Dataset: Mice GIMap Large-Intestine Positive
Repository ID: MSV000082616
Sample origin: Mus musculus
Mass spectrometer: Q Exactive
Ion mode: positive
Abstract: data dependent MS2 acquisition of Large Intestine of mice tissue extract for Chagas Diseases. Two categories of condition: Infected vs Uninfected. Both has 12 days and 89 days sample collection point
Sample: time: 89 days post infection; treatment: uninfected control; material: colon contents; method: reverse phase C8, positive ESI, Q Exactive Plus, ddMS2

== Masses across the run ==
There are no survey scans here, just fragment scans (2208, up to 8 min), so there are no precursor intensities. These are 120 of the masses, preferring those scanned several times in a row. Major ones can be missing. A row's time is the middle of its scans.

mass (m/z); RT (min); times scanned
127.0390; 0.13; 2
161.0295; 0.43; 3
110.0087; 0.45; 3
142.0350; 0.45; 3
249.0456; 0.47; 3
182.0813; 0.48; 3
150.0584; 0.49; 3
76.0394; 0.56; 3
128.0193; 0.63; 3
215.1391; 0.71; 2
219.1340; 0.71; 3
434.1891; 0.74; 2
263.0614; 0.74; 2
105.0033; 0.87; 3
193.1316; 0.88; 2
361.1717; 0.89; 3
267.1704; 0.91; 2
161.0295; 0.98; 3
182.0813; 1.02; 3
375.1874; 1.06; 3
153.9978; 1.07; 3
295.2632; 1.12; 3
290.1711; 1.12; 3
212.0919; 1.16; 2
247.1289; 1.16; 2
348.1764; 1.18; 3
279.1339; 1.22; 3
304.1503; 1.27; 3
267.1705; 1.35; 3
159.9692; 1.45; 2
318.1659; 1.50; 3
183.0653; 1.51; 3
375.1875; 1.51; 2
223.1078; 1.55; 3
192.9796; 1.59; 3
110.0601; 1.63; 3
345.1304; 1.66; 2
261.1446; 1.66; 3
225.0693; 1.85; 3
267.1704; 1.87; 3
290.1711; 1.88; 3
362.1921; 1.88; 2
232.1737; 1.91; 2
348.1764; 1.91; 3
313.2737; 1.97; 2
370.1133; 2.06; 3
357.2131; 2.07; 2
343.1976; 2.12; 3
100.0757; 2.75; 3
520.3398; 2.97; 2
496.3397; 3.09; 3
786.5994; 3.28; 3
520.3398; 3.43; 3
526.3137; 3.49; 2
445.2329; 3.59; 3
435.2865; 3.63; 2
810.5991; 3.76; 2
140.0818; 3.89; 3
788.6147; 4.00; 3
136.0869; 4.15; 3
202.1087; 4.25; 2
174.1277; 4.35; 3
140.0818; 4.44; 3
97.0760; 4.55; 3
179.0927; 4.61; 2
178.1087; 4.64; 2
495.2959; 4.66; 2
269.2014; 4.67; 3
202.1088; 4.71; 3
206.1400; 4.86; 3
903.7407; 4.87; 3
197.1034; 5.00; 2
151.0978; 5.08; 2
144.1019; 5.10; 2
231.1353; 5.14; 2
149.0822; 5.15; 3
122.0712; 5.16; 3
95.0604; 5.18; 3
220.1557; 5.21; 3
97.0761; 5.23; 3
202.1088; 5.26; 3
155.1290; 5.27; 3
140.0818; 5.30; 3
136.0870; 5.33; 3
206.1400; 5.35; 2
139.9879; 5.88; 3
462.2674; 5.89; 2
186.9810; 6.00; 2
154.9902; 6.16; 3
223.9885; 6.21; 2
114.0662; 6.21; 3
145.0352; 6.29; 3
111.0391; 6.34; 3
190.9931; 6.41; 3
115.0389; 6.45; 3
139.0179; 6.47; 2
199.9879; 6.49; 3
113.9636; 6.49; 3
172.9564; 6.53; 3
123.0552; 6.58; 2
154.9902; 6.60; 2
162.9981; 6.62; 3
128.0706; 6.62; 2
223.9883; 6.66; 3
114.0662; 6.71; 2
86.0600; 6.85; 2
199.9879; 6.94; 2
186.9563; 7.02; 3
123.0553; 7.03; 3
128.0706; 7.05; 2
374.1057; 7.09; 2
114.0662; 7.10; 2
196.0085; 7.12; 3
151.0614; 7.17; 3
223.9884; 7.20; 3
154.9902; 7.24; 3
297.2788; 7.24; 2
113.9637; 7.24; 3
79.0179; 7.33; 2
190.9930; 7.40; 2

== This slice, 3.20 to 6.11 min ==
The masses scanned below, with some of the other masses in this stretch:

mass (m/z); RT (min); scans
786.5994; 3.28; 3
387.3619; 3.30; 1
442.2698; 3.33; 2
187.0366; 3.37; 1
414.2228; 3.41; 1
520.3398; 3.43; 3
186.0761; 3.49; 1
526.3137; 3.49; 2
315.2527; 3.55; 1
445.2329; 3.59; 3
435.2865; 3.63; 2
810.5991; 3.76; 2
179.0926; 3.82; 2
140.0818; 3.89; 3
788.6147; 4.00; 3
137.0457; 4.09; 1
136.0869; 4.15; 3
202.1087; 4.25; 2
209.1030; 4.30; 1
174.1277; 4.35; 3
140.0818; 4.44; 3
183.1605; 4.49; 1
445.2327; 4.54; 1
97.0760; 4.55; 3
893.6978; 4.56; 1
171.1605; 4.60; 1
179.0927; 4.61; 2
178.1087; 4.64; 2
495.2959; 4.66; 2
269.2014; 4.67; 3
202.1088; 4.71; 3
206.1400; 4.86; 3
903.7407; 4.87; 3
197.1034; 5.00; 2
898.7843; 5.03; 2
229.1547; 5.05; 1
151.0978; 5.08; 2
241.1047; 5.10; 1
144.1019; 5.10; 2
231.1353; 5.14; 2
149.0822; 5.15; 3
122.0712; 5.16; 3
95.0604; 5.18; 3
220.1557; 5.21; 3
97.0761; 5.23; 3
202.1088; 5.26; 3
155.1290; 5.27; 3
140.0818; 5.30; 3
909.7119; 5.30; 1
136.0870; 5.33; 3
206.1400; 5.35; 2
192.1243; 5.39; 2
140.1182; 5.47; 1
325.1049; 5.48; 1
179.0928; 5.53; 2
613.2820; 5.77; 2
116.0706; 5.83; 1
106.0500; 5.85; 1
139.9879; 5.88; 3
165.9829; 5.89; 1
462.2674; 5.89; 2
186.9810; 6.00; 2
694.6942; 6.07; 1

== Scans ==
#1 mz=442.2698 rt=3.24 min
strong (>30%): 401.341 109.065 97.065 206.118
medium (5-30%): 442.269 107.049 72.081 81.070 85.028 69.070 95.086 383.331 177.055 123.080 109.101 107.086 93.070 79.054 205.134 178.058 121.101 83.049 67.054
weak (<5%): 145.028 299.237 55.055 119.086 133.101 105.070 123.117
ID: Tentative composition C25H36N3O4+. Confidence 0.54.
Assigned peaks:
  55.055 C4H7+
  67.054 C5H7+
  69.070 C5H9+
  72.081 C4H10N+
  79.054 C6H7+
  81.070 C6H9+
  83.049 C5H7O+
  85.028 C4H5O2+
  93.070 C7H9+
  95.086 C7H11+
  97.065 C6H9O+
  105.070 C8H9+
  107.049 C7H7O+
  107.086 C8H11+
  109.065 C7H9O+
  109.101 C8H13+
  119.086 C9H11+
  121.101 C9H13+
  123.080 C8H11O+
  123.117 C9H15+
  133.101 C10H13+
  145.028 C9H5O2+
  177.055 C10H9O3+
  205.134 C12H17N2O+
  206.118 C12H16NO2+
  299.237 C21H31O+
  442.269 C25H36N3O4+ precursor
Chance of each structure for C25H35N3O4 [M+H]+:
  NCCCCN(CCCNC(=O)CCc1ccc(O)cc1)C(=O)CCc1ccc(O)cc1 (in silico): 8%
  O=C(CCc1ccc(O)cc1)NCCCCNCCCNC(=O)CCc1ccc(O)cc1 (in silico): 5%
  not listed: 87%

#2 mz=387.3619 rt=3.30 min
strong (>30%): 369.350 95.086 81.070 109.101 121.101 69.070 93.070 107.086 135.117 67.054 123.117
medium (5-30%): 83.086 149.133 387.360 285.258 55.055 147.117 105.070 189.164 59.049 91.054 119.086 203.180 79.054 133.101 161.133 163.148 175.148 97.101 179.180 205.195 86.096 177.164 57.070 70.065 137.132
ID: Mass differences fit H2O to 369.350. Low-mass fragments fit 163.148 C12H19+, 161.133 C12H17+, 149.133 C11H17+, 147.117 C11H15+, 137.132 C10H17+, 135.117 C10H15+, 133.101 C10H13+, 123.117 C9H15+, 121.101 C9H13+, 119.086 C9H11+, 109.101 C8H13+, 107.086 C8H11+, 105.070 C8H9+, 97.101 C7H13+, 95.086 C7H11+, 93.070 C7H9+, 91.054 C7H7+, 86.096 C5H12N+, 83.086 C6H11+, 81.070 C6H9+, 79.054 C6H7+, 70.065 C4H8N+, 69.070 C5H9+, 67.054 C5H7+, 59.049 C3H7O+, 57.070 C4H9+, 55.055 C4H7+. Often a marker: 91.054 (benzyl or tropylium); isomers are possible.

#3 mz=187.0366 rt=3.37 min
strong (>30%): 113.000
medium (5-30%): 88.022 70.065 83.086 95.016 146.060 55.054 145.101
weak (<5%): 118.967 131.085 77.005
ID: Tentative composition C4H12O6P+. Confidence 0.62.
Assigned peaks:
  55.054 C4H7+
  113.000 CH6O4P+ loss of C3H6O2
Chance of each structure for C4H11O6P [M+H]+:
  2,3-dihydroxypropyl methyl hydrogen phosphate, COP(=O)(O)OCC(O)CO: 8%
  1,3-dihydroxypropan-2-yl methyl hydrogen phosphate, COP(=O)(O)OC(CO)CO: 4%
  not listed: 88%

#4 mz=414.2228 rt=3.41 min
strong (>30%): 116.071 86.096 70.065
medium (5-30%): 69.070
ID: Ion C19H32N3O7+, likely [M+H]+ of C19H31N3O7; structure open. Confidence 0.74.
Assigned peaks:
  69.070 C5H9+
  70.065 C4H8N+
  86.096 C5H12N+
  116.071 C5H10NO2+

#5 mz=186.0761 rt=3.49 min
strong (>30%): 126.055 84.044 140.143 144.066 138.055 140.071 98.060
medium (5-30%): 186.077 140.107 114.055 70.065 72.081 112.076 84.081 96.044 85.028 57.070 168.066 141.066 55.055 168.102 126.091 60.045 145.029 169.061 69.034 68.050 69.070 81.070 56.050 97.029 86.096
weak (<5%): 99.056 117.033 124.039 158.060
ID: Ion formula C8H12NO4+; adduct and structure open. Confidence 1.00.
Assigned peaks:
  55.055 C4H7+
  56.050 C3H6N+
  57.070 C4H9+
  60.045 C2H6NO+
  68.050 C4H6N+
  69.034 C4H5O+
  69.070 C5H9+
  70.065 C4H8N+
  72.081 C4H10N+
  81.070 C6H9+
  84.044 C4H6NO+
  84.081 C5H10N+
  85.028 C4H5O2+
  86.096 C5H12N+ loss of C3O4
  96.044 C5H6NO+ loss of C3H6O3
  97.029 C5H5O2+ loss of C3H7NO2
  98.060 C5H8NO+ loss of C3H4O3
  112.076 C6H10NO+ loss of C2H2O3
  114.055 C5H8NO2+ loss of C3H4O2
  124.039 C6H6NO2+ loss of C2H6O2
  126.055 C6H8NO2+ loss of C2H4O2
  138.055 C7H8NO2+ loss of CH4O2
  140.071 C7H10NO2+ loss of CH2O2
  144.066 C6H10NO3+ loss of C2H2O
  168.066 C8H10NO3+ loss of H2O
  186.077 C8H12NO4+ precursor
Chance of each structure:
  CC(=O)NC1C2OCC(O2)C(O)C1O as [M+H-H2O]+: 8%
  N-Acetyl-D-Mannosamine, CC(=O)NC(C=O)C(O)C(O)C(O)CO as [M+H-2H2O]+: 3%
  not listed: 89%

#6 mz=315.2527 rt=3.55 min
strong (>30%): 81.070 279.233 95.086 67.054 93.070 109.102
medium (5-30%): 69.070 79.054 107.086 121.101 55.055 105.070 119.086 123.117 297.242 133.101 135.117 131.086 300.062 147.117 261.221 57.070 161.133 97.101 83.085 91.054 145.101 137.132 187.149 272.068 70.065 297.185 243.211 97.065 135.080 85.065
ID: A weak lead: FA 18:1;O2, C18H34O4, [M+H]+. Confidence 0.54.
Assigned peaks:
  55.055 C4H7+
  57.070 C4H9+
  67.054 C5H7+
  69.070 C5H9+
  79.054 C6H7+
  81.070 C6H9+
  83.085 C6H11+
  85.065 C5H9O+
  91.054 C7H7+
  93.070 C7H9+
  95.086 C7H11+
  97.065 C6H9O+
  97.101 C7H13+
  105.070 C8H9+
  107.086 C8H11+
  109.102 C8H13+
  119.086 C9H11+
  121.101 C9H13+
  123.117 C9H15+
  131.086 C10H11+
  133.101 C10H13+
  135.080 C9H11O+
  135.117 C10H15+
  137.132 C10H17+
  145.101 C11H13+
  147.117 C11H15+
  161.133 C12H17+
  243.211 C18H27+
  261.221 C18H29O+ loss of 3 H2O
  279.233 C18H31O2+ loss of 2 H2O
  297.242 C18H33O3+ loss of H2O

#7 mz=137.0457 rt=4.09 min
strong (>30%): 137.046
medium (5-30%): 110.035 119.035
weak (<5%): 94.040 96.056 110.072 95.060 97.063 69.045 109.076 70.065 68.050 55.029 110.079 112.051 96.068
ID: [M+H]+ of C5H4N4O; best candidate, uncertain: Hypoxanthine, Oc1ncnc2nc[nH]c12. Confidence 0.66. Class: Imidazopyrimidines.
Assigned peaks:
  55.029 C2H3N2+ loss of C3H2N2O
  69.045 C3H5N2+ loss of C2N2O
  94.040 C4H4N3+ loss of HNCO
  110.035 C4H4N3O+ loss of HCN
  119.035 C5H3N4+ loss of H2O
  137.046 C5H5N4O+ precursor
Chance of each structure for C5H4N4O [M+H]+:
  Hypoxanthine, Oc1ncnc2nc[nH]c12: 66%
  Allopurinol, Oc1ncnc2n[nH]cc12: 5%
  not listed: 29%

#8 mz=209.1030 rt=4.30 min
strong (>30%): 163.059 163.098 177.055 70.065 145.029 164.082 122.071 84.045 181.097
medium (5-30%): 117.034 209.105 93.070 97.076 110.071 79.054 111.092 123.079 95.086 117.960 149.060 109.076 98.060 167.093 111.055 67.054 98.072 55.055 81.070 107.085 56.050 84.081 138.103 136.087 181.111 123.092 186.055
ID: Ion formula C9H13N4O2+; adduct and structure open. Confidence 0.90.
Assigned peaks:
  55.055 C4H7+
  56.050 C3H6N+
  67.054 C5H7+
  70.065 C4H8N+
  79.054 C6H7+
  81.070 C6H9+
  84.045 C4H6NO+
  84.081 C5H10N+
  93.070 C7H9+
  95.086 C7H11+
  97.076 C5H9N2+
  98.060 C5H8NO+
  98.072 C4H8N3+
  109.076 C6H9N2+
  110.071 C5H8N3+ loss of C4H5NO2
  111.055 C5H7N2O+ loss of C4H6N2O
  111.092 C6H11N2+ loss of C3H2N2O2
  122.071 C6H8N3+ loss of C3H5NO2
  123.092 C7H11N2+ loss of C2H2N2O2
  136.087 C7H10N3+ loss of C2H3NO2
  138.103 C7H12N3+ loss of C2HNO2
  163.098 C8H11N4+ loss of CH2O2
  164.082 C8H10N3O+ loss of CH3NO
  167.093 C7H11N4O+ loss of C2H2O
  209.105 C9H13N4O2+ precursor

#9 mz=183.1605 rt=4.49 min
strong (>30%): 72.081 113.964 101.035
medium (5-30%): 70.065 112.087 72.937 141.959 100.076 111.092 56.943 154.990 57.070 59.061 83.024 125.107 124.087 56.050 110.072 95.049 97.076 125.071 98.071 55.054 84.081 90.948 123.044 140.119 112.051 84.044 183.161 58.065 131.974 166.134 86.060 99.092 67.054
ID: Tentative composition C9H19N4+.

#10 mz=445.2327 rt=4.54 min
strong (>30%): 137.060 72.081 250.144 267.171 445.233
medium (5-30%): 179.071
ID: [M+H]+ of C24H32N2O6; best candidate, uncertain: JBIR-94, COc1cc(CCC(=O)NCCCCNC(=O)CCc2ccc(O)c(OC)c2)ccc1O. Confidence 0.69. Class: Phenols.
Assigned peaks:
  72.081 C4H10N+
  137.060 C8H9O2+
  179.071 C10H11O3+
  250.144 C14H20NO3+
  267.171 C14H23N2O3+
  445.233 C24H33N2O6+ precursor
Chance of each structure for C24H32N2O6 [M+H]+:
  JBIR-94, COc1cc(CCC(=O)NCCCCNC(=O)CCc2ccc(O)c(OC)c2)ccc1O: 69%
  not listed: 31%

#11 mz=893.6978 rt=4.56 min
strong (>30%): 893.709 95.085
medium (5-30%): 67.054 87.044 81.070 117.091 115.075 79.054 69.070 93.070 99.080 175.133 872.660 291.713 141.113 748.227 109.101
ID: Low-mass fragments fit 141.113 C6H13N4+, 117.091 C6H13O2+, 115.075 C6H11O2+, 109.101 C8H13+, 99.080 C6H11O+, 95.085 C7H11+, 93.070 C7H9+, 87.044 C4H7O2+, 81.070 C6H9+, 79.054 C6H7+, 69.070 C5H9+, 67.054 C5H7+.

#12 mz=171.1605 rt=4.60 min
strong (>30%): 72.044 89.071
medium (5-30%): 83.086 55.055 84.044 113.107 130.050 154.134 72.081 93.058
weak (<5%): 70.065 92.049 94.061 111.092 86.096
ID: Ion formula C8H19N4+; adduct and structure open. Another ion of the same compound would help confirm this.

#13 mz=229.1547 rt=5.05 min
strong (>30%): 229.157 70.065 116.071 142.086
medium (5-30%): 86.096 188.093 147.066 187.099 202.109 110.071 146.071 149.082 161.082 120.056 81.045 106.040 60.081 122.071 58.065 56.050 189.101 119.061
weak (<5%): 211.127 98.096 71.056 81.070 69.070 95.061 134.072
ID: Low-mass fragments fit 142.086 C7H12NO2+, 116.071 C5H10NO2+, 86.096 C5H12N+, 81.045 C4H5N2+, 70.065 C4H8N+, 60.081 C3H10N+, 58.065 C3H8N+, 56.050 C3H6N+. Often a marker: 86.096 (leucine or isoleucine immonium), 70.065 (proline immonium); isomers are possible. Formula candidates: C11H21N2O3+ 0.22. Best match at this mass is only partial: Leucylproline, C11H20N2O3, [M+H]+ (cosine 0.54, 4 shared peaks).

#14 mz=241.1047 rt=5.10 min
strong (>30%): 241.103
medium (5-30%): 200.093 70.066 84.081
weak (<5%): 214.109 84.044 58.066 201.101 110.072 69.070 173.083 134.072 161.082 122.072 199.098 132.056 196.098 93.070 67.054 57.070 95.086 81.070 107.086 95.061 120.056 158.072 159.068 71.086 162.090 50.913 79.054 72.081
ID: Low-mass fragments fit 161.082 C8H9N4+, 158.072 C9H8N3+, 134.072 C7H8N3+, 132.056 C7H6N3+, 122.072 C6H8N3+, 120.056 C6H6N3+, 95.086 C7H11+, 95.061 C5H7N2+, 84.081 C5H10N+, 84.044 C4H6NO+, 81.070 C6H9+, 79.054 C6H7+, 72.081 C4H10N+, 71.086 C5H11+, 70.066 C4H8N+, 69.070 C5H9+, 67.054 C5H7+, 58.066 C3H8N+, 57.070 C4H9+. Often a marker: 84.081 (lysine or pipecolate immonium), 84.044 (glutamate or glutamine fragment), 70.066 (proline immonium); isomers are possible.

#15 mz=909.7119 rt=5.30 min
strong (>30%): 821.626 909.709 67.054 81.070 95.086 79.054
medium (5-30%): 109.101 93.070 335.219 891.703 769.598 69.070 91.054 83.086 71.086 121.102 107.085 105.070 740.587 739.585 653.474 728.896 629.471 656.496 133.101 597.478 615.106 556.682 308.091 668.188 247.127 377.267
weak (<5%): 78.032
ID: Mass differences fit H2O to 891.703. Low-mass fragments fit 133.101 C10H13+, 121.102 C9H13+, 109.101 C8H13+, 107.085 C8H11+, 105.070 C8H9+, 95.086 C7H11+, 93.070 C7H9+, 91.054 C7H7+, 83.086 C6H11+, 81.070 C6H9+, 79.054 C6H7+, 71.086 C5H11+, 69.070 C5H9+, 67.054 C5H7+.

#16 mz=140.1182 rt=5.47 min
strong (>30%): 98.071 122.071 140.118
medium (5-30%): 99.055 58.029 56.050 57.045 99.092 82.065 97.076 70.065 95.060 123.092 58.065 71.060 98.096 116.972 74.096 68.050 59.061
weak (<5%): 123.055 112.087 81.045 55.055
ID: Ion C7H14N3+, likely [M+H]+ of C7H13N3; structure open. Confidence 0.86.
Assigned peaks:
  55.055 C4H7+ loss of C3H7N3
  56.050 C3H6N+ loss of C4H8N2
  57.045 C2H5N2+ loss of C5H9N
  58.065 C3H8N+ loss of C4H6N2
  59.061 C2H7N2+ loss of C5H7N
  68.050 C4H6N+ loss of C3H8N2
  70.065 C4H8N+ loss of C3H6N2
  71.060 C3H7N2+ loss of C4H7N
  74.096 C4H12N+ loss of C3H2N2
  81.045 C4H5N2+ loss of C3H9N
  82.065 C5H8N+ loss of C2H6N2
  95.060 C5H7N2+ loss of C2H7N
  97.076 C5H9N2+ loss of C2H5N
  98.071 C4H8N3+ loss of C3H6
  98.096 C6H12N+ loss of CH2N2
  99.092 C5H11N2+ loss of C2H3N
  112.087 C5H10N3+ loss of C2H4
  123.092 C7H11N2+ loss of NH3
  140.118 C7H14N3+ precursor

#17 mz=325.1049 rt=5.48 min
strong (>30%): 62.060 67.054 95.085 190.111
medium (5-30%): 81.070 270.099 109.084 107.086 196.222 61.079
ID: Low-mass fragments fit 107.086 C8H11+, 95.085 C7H11+, 81.070 C6H9+, 67.054 C5H7+, 62.060 C2H8NO+.

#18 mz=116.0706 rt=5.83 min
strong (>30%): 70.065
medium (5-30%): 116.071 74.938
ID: [M+H]+ of C5H9NO2; best candidate, uncertain: Proline, O=C(O)C1CCCN1. Confidence 0.65. Class: Carboxylic acids and derivatives.
Assigned peaks:
  70.065 C4H8N+ loss of CH2O2
  116.071 C5H10NO2+ precursor
Chance of each structure for C5H9NO2 [M+H]+:
  Proline, O=C(O)C1CCCN1: 65%
  2-(prop-1-enylamino)acetic acid, CC=CNCC(=O)O: 3%
  not listed: 32%

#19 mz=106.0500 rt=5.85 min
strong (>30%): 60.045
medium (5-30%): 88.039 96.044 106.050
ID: [M+H]+ of C3H7NO3; a weak lead is SERINE, NC(CO)C(=O)O or something close to it. Confidence 0.64. Class: Carboxylic acids and derivatives.
Assigned peaks:
  60.045 C2H6NO+ loss of CH2O2
  88.039 C3H6NO2+ loss of H2O
  106.050 C3H8NO3+ precursor
Chance of each structure for C3H7NO3 [M+H]+:
  SERINE, NC(CO)C(=O)O: 42%
  not listed: 58%

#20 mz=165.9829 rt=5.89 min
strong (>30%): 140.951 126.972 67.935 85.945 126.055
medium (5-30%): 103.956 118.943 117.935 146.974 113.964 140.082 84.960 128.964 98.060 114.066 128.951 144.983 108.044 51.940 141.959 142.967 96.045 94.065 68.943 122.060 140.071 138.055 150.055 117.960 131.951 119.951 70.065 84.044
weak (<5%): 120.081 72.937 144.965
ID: Likely inorganic or metal-containing ion. Confidence 0.80.

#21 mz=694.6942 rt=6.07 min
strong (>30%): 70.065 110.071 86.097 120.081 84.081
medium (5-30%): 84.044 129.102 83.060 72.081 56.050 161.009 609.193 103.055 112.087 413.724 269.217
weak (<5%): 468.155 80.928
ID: Low-mass fragments fit 129.102 C6H13N2O+, 120.081 C8H10N+, 110.071 C5H8N3+, 103.055 C8H7+, 86.097 C5H12N+, 84.081 C5H10N+, 84.044 C4H6NO+, 83.060 C4H7N2+, 72.081 C4H10N+, 70.065 C4H8N+, 56.050 C3H6N+. Often a marker: 120.081 (phenylalanine immonium), 110.071 (histidine immonium), 86.097 (leucine or isoleucine immonium); isomers are possible.

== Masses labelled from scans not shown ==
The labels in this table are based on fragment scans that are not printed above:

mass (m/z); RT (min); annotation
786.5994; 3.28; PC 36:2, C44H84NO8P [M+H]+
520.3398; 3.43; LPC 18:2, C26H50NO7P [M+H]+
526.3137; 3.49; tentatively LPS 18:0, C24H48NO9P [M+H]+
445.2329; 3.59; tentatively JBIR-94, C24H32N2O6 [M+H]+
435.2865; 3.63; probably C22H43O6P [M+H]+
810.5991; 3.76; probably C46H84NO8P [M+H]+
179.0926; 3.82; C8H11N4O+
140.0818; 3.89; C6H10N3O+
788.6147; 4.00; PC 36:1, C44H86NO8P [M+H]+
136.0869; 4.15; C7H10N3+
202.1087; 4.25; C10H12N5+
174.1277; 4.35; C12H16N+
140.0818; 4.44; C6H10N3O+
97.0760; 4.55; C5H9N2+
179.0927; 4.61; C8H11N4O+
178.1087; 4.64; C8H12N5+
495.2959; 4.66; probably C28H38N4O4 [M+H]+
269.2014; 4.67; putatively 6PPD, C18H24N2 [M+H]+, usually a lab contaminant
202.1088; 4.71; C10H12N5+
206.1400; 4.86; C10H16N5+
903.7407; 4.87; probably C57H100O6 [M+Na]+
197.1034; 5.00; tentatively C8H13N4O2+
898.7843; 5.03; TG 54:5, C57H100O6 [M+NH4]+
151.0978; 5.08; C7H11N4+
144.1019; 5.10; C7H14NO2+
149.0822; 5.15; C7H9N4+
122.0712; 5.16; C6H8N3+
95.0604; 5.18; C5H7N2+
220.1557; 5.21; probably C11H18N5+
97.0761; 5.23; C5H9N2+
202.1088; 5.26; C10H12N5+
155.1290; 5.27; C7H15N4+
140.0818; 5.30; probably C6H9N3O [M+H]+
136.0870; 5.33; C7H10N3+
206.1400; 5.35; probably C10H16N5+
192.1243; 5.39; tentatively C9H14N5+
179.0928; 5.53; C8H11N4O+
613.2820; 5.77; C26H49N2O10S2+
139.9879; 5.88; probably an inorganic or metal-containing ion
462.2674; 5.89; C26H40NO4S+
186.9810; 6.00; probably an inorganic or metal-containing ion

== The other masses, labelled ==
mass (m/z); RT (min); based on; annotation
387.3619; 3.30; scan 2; no label
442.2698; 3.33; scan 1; tentatively C25H36N3O4+
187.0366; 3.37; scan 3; tentatively C4H12O6P+
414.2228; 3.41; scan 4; probably C19H31N3O7 [M+H]+
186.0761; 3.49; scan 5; C8H12NO4+
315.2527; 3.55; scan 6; tentatively FA 18:1;O2, C18H34O4 [M+H]+
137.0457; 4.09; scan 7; tentatively Hypoxanthine, C5H4N4O [M+H]+
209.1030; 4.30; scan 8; C9H13N4O2+
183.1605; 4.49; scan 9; tentatively C9H19N4+
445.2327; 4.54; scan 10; tentatively JBIR-94, C24H32N2O6 [M+H]+
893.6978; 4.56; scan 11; no label
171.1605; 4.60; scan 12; probably C8H19N4+
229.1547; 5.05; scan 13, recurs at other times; no label (perhaps background, or a peak's tail)
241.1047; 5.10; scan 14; no label
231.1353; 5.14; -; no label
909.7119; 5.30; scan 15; no label
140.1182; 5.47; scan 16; probably C7H13N3 [M+H]+
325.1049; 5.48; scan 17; no label
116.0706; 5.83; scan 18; tentatively Proline, C5H9NO2 [M+H]+
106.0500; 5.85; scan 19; tentatively SERINE or an isomer, C3H7NO3 [M+H]+
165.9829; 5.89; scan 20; probably an inorganic or metal-containing ion
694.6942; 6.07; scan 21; no label